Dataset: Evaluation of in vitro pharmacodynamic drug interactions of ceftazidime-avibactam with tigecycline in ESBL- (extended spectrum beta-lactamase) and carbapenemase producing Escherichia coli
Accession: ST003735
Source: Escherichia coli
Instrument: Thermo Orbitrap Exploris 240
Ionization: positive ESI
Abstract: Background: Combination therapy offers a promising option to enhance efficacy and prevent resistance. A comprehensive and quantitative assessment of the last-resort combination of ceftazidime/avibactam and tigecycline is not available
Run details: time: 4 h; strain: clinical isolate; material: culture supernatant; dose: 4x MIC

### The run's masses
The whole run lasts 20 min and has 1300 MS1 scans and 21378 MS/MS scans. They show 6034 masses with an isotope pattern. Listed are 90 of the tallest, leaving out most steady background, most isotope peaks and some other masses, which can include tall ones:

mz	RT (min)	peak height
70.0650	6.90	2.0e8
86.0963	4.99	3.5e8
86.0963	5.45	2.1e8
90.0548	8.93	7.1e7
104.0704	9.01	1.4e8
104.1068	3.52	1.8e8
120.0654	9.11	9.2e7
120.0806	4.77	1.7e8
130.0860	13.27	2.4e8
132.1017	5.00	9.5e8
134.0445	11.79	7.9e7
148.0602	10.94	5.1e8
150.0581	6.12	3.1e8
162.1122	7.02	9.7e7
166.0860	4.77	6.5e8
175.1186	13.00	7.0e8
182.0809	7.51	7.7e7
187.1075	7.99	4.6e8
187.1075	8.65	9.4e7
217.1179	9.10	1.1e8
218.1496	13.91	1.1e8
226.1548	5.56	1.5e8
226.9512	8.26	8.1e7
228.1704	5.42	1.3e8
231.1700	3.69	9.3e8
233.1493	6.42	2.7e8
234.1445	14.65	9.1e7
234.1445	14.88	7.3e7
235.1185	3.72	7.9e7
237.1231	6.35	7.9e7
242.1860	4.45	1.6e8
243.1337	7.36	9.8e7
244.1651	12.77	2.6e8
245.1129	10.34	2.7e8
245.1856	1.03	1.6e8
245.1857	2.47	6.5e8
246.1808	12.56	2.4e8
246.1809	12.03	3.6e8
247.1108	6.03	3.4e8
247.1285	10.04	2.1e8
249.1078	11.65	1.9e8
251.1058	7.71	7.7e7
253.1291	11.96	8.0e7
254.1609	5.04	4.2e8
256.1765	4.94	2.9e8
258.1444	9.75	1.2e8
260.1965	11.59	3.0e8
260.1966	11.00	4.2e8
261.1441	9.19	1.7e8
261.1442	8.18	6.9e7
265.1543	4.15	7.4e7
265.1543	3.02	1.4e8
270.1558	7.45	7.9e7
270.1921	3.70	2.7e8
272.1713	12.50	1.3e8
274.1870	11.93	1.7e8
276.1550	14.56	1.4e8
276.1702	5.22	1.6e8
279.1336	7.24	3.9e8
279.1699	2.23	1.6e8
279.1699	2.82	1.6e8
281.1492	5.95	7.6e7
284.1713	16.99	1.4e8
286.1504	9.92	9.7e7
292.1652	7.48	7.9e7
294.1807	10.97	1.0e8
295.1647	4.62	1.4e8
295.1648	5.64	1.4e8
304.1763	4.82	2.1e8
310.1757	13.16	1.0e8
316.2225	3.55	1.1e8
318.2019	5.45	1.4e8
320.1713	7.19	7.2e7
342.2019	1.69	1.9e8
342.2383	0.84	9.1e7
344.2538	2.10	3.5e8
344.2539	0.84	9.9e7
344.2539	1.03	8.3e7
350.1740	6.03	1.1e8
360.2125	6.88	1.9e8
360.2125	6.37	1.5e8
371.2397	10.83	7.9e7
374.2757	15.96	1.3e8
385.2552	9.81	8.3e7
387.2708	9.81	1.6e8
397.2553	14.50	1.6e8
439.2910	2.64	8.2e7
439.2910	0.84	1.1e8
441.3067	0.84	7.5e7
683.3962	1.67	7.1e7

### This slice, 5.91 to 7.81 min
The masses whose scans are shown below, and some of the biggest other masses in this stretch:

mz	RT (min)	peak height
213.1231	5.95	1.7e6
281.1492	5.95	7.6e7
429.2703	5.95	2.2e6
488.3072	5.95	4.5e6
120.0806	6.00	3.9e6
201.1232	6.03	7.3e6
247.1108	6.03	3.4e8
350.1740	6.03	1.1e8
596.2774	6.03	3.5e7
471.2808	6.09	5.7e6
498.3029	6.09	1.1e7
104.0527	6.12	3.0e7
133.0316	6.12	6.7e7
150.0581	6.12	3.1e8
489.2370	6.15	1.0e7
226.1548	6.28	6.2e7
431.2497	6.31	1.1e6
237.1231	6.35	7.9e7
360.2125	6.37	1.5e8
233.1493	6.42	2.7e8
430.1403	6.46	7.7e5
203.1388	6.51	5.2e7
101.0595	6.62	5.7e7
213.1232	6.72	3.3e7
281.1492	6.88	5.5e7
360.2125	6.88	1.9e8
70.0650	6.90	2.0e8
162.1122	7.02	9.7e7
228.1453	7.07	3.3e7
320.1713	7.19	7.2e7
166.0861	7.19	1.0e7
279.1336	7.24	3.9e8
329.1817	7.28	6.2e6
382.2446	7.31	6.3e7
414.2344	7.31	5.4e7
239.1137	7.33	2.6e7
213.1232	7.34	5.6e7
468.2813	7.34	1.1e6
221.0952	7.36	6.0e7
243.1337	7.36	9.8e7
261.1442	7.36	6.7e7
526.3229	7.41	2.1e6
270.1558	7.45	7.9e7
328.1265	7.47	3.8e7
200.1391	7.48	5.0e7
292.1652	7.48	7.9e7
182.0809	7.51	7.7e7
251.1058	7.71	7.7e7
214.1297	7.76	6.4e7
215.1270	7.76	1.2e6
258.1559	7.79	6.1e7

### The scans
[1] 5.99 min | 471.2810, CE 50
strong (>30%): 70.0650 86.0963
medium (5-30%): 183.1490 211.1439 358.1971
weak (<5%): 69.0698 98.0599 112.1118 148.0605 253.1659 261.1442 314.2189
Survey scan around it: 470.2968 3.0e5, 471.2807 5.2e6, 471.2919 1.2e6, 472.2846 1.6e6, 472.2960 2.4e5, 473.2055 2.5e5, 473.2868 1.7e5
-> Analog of diprotin A (CCC(C)C(N)C(=O)N1CCCC1C(=O)NC(C(=O)O)C(C)CC); mass difference +129.0426, +C5H7NO3. Ion C22H39N4O7+, neutral C22H38N4O7. The link is tentative.
Fragment ions:
69.0698 = C5H9+
70.0650 = C4H8N+
86.0963 = C5H12N+
98.0599 = C5H8NO+
183.1490 = C10H19N2O+
211.1439 = C11H19N2O2+
261.1442 = C11H21N2O5+
358.1971 = C16H28N3O6+

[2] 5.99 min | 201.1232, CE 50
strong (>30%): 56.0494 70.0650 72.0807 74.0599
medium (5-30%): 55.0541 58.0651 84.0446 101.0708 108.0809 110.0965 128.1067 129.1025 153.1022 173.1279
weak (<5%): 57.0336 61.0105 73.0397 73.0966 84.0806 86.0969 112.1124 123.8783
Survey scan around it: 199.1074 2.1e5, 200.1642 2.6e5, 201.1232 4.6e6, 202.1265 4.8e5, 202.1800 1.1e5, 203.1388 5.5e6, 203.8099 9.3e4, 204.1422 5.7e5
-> Ion formula C9H17N2O3+; adduct and structure open.
Fragment ions:
55.0541 = C4H7+
56.0494 = C3H6N+
58.0651 = C3H8N+
70.0650 = C4H8N+
72.0807 = C4H10N+
74.0599 = C3H8NO+
84.0446 = C4H6NO+
84.0806 = C5H10N+
101.0708 = C4H9N2O+
108.0809 = C7H10N+ loss of C2H7NO3
110.0965 = C7H12N+ loss of C2H5NO3
128.1067 = C7H14NO+ loss of C2H3NO2
129.1025 = C6H13N2O+ loss of C3H4O2
153.1022 = C8H13N2O+ loss of CH4O2
173.1279 = C8H17N2O2+ loss of CO

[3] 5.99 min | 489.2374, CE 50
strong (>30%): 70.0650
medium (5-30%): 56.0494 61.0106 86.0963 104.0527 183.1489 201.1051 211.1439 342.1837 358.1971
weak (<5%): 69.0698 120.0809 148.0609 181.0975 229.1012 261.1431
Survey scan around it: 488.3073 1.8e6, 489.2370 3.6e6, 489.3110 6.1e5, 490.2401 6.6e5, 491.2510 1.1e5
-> Likely formula C21H36N4O7S ([M+H]+, ion C21H37N4O7S+). Likely class: Polypeptides.
Fragment ions:
56.0494 = C3H6N+
61.0106 = C2H5S+
70.0650 = C4H8N+
86.0963 = C5H12N+
104.0527 = C4H10NS+
181.0975 = C9H13N2O2+
183.1489 = C10H19N2O+
201.1051 = C9H17N2OS+
211.1439 = C11H19N2O2+
342.1837 = C16H28N3O3S+
358.1971 = C16H28N3O6+
Candidates for C21H36N4O7S [M+H]+, with the chance of each:
CCC(C)C(NC(=O)C1CCCN1C(=O)C(N)CCSC)C(=O)NC(CCC(=O)O)C(=O)O (in silico): 0.15
other: 0.85

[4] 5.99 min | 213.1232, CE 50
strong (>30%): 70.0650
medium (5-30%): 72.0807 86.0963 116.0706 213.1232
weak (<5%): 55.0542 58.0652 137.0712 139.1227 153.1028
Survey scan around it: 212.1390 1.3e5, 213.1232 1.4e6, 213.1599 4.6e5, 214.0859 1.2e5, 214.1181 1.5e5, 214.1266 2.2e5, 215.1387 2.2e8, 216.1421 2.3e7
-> Ion formula C10H17N2O3+; adduct and structure open.
Fragment ions:
70.0650 = C4H8N+
72.0807 = C4H10N+
86.0963 = C5H12N+
116.0706 = C5H10NO2+ loss of C5H7NO
213.1232 = C10H17N2O3+ (precursor)

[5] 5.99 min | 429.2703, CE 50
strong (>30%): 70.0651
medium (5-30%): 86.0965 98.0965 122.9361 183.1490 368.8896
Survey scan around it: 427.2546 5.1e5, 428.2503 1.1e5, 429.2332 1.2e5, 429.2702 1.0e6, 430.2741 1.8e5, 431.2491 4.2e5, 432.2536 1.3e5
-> Ion formula C20H37N4O6+; adduct and structure open.
Fragment ions:
70.0651 = C4H8N+
86.0965 = C5H12N+
98.0965 = C6H12N+
183.1490 = C10H19N2O+

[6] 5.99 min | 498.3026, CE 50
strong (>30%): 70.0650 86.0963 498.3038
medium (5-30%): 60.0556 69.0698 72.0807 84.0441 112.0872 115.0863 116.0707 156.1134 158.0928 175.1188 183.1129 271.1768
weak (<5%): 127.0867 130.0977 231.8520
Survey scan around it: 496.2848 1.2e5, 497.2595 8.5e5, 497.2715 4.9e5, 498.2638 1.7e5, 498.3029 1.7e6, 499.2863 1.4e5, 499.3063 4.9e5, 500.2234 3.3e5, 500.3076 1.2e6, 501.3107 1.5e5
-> Ion formula C22H40N7O6+; adduct and structure open. Likely class: Polypeptides.
Fragment ions:
69.0698 = C5H9+
70.0650 = C4H8N+
72.0807 = C4H10N+
84.0441 = C4H6NO+
86.0963 = C5H12N+
112.0872 = C5H10N3+
115.0863 = C5H11N2O+
116.0707 = C5H10NO2+
130.0977 = C5H12N3O+
156.1134 = C7H14N3O+
158.0928 = C6H12N3O2+
175.1188 = C6H15N4O2+
183.1129 = C9H15N2O2+
271.1768 = C12H23N4O3+
498.3038 = C22H40N7O6+ (precursor)

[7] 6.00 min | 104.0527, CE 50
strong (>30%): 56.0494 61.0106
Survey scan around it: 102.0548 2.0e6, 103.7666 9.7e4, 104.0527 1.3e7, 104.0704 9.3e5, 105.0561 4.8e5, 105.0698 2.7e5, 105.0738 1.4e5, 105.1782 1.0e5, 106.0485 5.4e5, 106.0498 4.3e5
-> Ion formula C4H10NS+; adduct and structure open. May be an in-source fragment.
Fragment ions:
56.0494 = C3H6N+ loss of CH4S
61.0106 = C2H5S+ loss of C2H5N

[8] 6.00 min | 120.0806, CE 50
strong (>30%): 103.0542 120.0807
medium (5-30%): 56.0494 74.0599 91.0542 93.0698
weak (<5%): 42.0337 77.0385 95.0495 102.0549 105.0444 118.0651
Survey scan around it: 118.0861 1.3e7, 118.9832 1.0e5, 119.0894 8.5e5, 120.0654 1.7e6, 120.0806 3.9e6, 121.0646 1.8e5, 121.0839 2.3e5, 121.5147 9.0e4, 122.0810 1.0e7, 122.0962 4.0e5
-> Ion formula C8H10N+; adduct and structure open. May be an in-source fragment.
Fragment ions:
56.0494 = C3H6N+ loss of C5H4
77.0385 = C6H5+ loss of C2H5N
91.0542 = C7H7+ loss of CH3N
93.0698 = C7H9+ loss of HCN
103.0542 = C8H7+ loss of NH3
120.0807 = C8H10N+ (precursor)

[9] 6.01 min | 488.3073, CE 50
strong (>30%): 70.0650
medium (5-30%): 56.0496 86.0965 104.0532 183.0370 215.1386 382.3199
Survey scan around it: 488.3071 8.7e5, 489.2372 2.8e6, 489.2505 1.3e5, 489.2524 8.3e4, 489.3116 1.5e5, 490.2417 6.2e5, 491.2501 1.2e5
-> Ion formula C22H42N5O7+; adduct and structure open. This ion alone may not settle the call.
Fragment ions:
56.0496 = C3H6N+
70.0650 = C4H8N+
86.0965 = C5H12N+
215.1386 = C10H19N2O3+

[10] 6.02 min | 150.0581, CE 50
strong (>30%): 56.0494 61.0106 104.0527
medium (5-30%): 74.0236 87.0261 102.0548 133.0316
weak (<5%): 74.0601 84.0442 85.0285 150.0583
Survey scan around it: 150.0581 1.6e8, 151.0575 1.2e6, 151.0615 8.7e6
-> Neutral formula C5H11NO2S ([M+H]+); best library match Methionine, SMILES CSCCC(N)C(=O)O.
Fragment ions:
56.0494 = C3H6N+ loss of C2H6O2S
61.0106 = C2H5S+ loss of C3H7NO2
74.0236 = C2H4NO2+ loss of C3H8S
74.0601 = C3H8NO+ loss of C2H4OS
84.0442 = C4H6NO+
85.0285 = C4H5O2+
87.0261 = C4H7S+ loss of CH5NO2
102.0548 = C4H8NO2+ loss of CH4S
104.0527 = C4H10NS+ loss of CH2O2
133.0316 = C5H9O2S+ loss of NH3
150.0583 = C5H12NO2S+ (precursor)

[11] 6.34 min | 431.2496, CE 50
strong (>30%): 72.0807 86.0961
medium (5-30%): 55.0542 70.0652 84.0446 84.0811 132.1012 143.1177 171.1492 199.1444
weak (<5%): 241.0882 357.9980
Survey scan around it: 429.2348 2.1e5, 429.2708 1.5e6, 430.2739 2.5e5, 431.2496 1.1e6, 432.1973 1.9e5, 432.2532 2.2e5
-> Likely formula C19H34N4O7 ([M+H]+, ion C19H35N4O7+). This scan alone may not settle the call.
Fragment ions:
55.0542 = C4H7+
70.0652 = C4H8N+
72.0807 = C4H10N+
84.0446 = C4H6NO+
84.0811 = C5H10N+
86.0961 = C5H12N+
132.1012 = C6H14NO2+
143.1177 = C7H15N2O+
171.1492 = C9H19N2O+
199.1444 = C10H19N2O2+

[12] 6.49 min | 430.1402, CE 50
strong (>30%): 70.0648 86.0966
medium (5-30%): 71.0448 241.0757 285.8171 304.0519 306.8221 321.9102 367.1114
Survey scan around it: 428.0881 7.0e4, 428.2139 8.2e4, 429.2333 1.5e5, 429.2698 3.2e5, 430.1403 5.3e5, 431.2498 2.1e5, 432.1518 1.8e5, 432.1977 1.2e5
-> [M+K]+ of C16H29N3O6S; a weak lead is Glu-Ile-Met, CCC(C)C(NC(=O)C(N)CCC(=O)O)C(=O)NC(CCSC)C(=O)O or something close to it. This ion alone may not settle the call.
Fragment ions:
70.0648 = C4H8N+
86.0966 = C5H12N+
241.0757 = C11H15NO3S+•
304.0519 = C14H17KO3S+•

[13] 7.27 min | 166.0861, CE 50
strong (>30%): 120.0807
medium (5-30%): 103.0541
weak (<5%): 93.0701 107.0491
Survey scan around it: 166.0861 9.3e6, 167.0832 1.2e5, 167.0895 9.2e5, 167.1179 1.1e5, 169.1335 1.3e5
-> Neutral formula C9H11NO2 ([M+H]+); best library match Phenylalanine, SMILES NC(Cc1ccccc1)C(=O)O.
Fragment ions:
93.0701 = C7H9+ loss of C2H3NO2
103.0541 = C8H7+ loss of CH5NO2
107.0491 = C7H7O+ loss of C2H5NO
120.0807 = C8H10N+ loss of CH2O2

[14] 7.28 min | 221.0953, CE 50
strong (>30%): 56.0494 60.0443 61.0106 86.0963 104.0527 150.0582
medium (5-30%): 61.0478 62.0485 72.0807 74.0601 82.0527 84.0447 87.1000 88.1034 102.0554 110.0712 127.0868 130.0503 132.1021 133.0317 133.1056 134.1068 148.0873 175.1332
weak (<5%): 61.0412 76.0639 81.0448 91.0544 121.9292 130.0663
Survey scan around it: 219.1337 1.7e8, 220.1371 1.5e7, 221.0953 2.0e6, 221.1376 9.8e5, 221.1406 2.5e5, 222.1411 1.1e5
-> Likely formula C8H16N2O3S ([M+H]+, ion C8H17N2O3S+).
Fragment ions:
56.0494 = C3H6N+
60.0443 = C2H6NO+
61.0106 = C2H5S+
72.0807 = C4H10N+
74.0601 = C3H8NO+
81.0448 = C4H5N2+
84.0447 = C4H6NO+
86.0963 = C5H12N+
91.0544 = C7H7+
102.0554 = C4H8NO2+
104.0527 = C4H10NS+
127.0868 = C6H11N2O+ loss of C2H6O2S
130.0503 = C5H8NO3+ loss of C3H9NS
132.1021 = C6H14NO2+ loss of C2H3NOS
133.0317 = C5H9O2S+ loss of C3H8N2O
150.0582 = C5H12NO2S+ loss of C3H5NO
Candidates for C8H16N2O3S [M+H]+, with the chance of each:
Alanyl-methionine, CSCCC(NC(=O)C(C)N)C(=O)O: 0.45
other: 0.55

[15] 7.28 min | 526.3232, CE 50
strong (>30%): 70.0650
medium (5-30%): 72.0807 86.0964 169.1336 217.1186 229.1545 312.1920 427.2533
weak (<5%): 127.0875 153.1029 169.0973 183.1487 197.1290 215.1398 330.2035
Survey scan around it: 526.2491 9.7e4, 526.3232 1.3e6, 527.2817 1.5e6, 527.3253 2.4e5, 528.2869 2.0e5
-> Likely formula C25H43N5O7 ([M+H]+, ion C25H44N5O7+). Likely class: Polypeptides.
Fragment ions:
70.0650 = C4H8N+
72.0807 = C4H10N+
86.0964 = C5H12N+
169.1336 = C9H17N2O+
197.1290 = C10H17N2O2+
217.1186 = C9H17N2O4+
229.1545 = C11H21N2O3+
312.1920 = C15H26N3O4+

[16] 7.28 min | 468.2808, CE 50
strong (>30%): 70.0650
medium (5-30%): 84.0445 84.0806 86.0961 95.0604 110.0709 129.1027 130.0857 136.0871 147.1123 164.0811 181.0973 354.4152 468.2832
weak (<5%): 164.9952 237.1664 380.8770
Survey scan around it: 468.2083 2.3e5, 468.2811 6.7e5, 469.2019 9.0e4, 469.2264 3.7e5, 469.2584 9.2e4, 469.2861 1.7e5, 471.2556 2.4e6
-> Likely formula C22H37N5O6 ([M+H]+, ion C22H38N5O6+). Likely class: Polypeptides.
Fragment ions:
70.0650 = C4H8N+
84.0445 = C4H6NO+
84.0806 = C5H10N+
86.0961 = C5H12N+
95.0604 = C5H7N2+
110.0709 = C5H8N3+
129.1027 = C6H13N2O+
130.0857 = C6H12NO2+
136.0871 = C7H10N3+
147.1123 = C6H15N2O2+
164.0811 = C8H10N3O+
181.0973 = C9H13N2O2+
468.2832 = C22H38N5O6+ (precursor)
Candidates for C22H37N5O6 [M+H]+, with the chance of each:
CCC(C)C(NC(=O)C1CCCN1C(=O)C1CCC(=O)N1)C(=O)NC(CCCCN)C(=O)O (in silico): 0.08
CC(C)CC(NC(=O)C1CCCN1C(=O)C1CCC(=O)N1)C(=O)NC(CCCCN)C(=O)O (in silico): 0.07
other: 0.85

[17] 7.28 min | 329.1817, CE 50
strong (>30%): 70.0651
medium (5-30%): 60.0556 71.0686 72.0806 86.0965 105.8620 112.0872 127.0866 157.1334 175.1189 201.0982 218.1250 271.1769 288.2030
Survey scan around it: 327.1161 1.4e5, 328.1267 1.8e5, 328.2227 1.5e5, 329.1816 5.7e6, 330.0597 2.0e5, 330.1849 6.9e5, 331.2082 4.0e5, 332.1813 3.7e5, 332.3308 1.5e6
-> Likely formula C14H24N4O5 ([M+H]+, ion C14H25N4O5+).
Fragment ions:
70.0651 = C4H8N+
72.0806 = C4H10N+
86.0965 = C5H12N+
112.0872 = C5H10N3+
127.0866 = C6H11N2O+
157.1334 = C8H17N2O+
175.1189 = C6H15N4O2+
201.0982 = C7H13N4O3+
271.1769 = C12H23N4O3+ loss of C2H2O2

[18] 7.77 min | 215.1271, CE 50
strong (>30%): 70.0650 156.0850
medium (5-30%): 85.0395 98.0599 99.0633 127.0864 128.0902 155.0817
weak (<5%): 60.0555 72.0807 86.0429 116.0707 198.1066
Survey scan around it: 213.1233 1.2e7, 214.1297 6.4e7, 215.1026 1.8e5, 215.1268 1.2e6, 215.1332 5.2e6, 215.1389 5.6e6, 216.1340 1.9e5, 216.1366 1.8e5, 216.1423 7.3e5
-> By mass alone: 155.0817 C7H11N2O2+, 70.0650 C4H8N+. Often a marker: 70.0650 (proline immonium); isomers are possible. Formula: undetermined. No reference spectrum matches. The spectrum may be mixed.

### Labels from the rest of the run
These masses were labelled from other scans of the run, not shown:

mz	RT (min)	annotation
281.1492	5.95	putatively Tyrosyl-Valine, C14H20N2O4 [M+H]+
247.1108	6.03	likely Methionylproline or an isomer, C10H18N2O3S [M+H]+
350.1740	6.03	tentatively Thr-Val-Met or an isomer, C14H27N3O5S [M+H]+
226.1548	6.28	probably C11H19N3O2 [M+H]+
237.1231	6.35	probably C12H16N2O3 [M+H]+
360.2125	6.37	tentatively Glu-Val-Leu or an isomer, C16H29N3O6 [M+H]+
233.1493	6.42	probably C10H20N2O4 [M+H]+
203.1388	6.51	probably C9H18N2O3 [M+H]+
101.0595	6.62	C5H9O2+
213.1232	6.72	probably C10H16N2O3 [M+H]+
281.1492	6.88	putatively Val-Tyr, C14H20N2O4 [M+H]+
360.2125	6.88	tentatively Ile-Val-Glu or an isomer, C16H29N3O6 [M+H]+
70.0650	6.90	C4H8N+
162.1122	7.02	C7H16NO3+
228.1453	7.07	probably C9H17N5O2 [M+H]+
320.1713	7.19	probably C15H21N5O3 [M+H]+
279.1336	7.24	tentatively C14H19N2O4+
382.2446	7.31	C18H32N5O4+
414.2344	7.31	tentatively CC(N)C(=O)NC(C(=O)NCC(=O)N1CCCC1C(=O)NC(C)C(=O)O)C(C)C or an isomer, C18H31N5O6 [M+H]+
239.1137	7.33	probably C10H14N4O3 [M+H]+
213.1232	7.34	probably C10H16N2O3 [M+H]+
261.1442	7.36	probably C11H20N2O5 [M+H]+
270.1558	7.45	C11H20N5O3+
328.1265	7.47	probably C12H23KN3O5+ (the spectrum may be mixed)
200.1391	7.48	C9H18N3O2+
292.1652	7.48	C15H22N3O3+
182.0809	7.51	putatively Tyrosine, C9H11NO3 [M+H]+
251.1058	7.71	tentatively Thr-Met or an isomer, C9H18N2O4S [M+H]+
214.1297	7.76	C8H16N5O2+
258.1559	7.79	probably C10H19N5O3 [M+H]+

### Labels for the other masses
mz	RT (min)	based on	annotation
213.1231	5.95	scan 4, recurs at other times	C10H17N2O3+ (perhaps background, or a peak's tail)
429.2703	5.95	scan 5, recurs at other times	C20H37N4O6+ (perhaps background, or a peak's tail)
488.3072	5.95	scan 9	probably C22H42N5O7+
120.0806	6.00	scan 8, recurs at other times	C8H10N+ (perhaps background, or a peak's tail)
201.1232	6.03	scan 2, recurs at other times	C9H17N2O3+ (perhaps background, or a peak's tail)
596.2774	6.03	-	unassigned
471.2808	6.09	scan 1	C22H39N4O7+
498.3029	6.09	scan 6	C22H40N7O6+
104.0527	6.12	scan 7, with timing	C4H10NS+, probably an in-source fragment of the molecule that gives 150.0581 (putatively Methionine)
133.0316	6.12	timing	probably [M+H-NH3]+ of the molecule that gives 150.0581 (putatively Methionine)
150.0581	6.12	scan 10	putatively Methionine, C5H11NO2S [M+H]+
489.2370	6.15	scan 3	probably C21H36N4O7S [M+H]+
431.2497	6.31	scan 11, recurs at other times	probably C19H34N4O7 [M+H]+ (perhaps background, or a peak's tail)
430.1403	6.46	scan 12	tentatively Glu-Ile-Met or an isomer, C16H29N3O6S [M+K]+
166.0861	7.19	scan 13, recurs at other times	putatively Phenylalanine, C9H11NO2 [M+H]+ (perhaps background, or a peak's tail)
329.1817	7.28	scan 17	probably C14H24N4O5 [M+H]+
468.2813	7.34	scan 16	probably C22H37N5O6 [M+H]+
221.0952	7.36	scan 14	probably C8H16N2O3S [M+H]+
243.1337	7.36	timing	probably [M+H-H2O]+ of the molecule that gives 261.1442 (C11H20N2O5)
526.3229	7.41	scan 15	probably C25H43N5O7 [M+H]+
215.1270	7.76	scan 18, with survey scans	probably an isotope peak of 214.1297

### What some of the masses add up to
- At 6.12 min, 3 masses probably come from one molecule, putatively Methionine (C5H11NO2S): 150.0581 [M+H]+, 133.0316 [M+H-NH3]+ and 104.0527 fragment.
- At 7.36 min, 2 masses probably come from one molecule, C11H20N2O5: 261.1442 [M+H]+ and 243.1337 [M+H-H2O]+.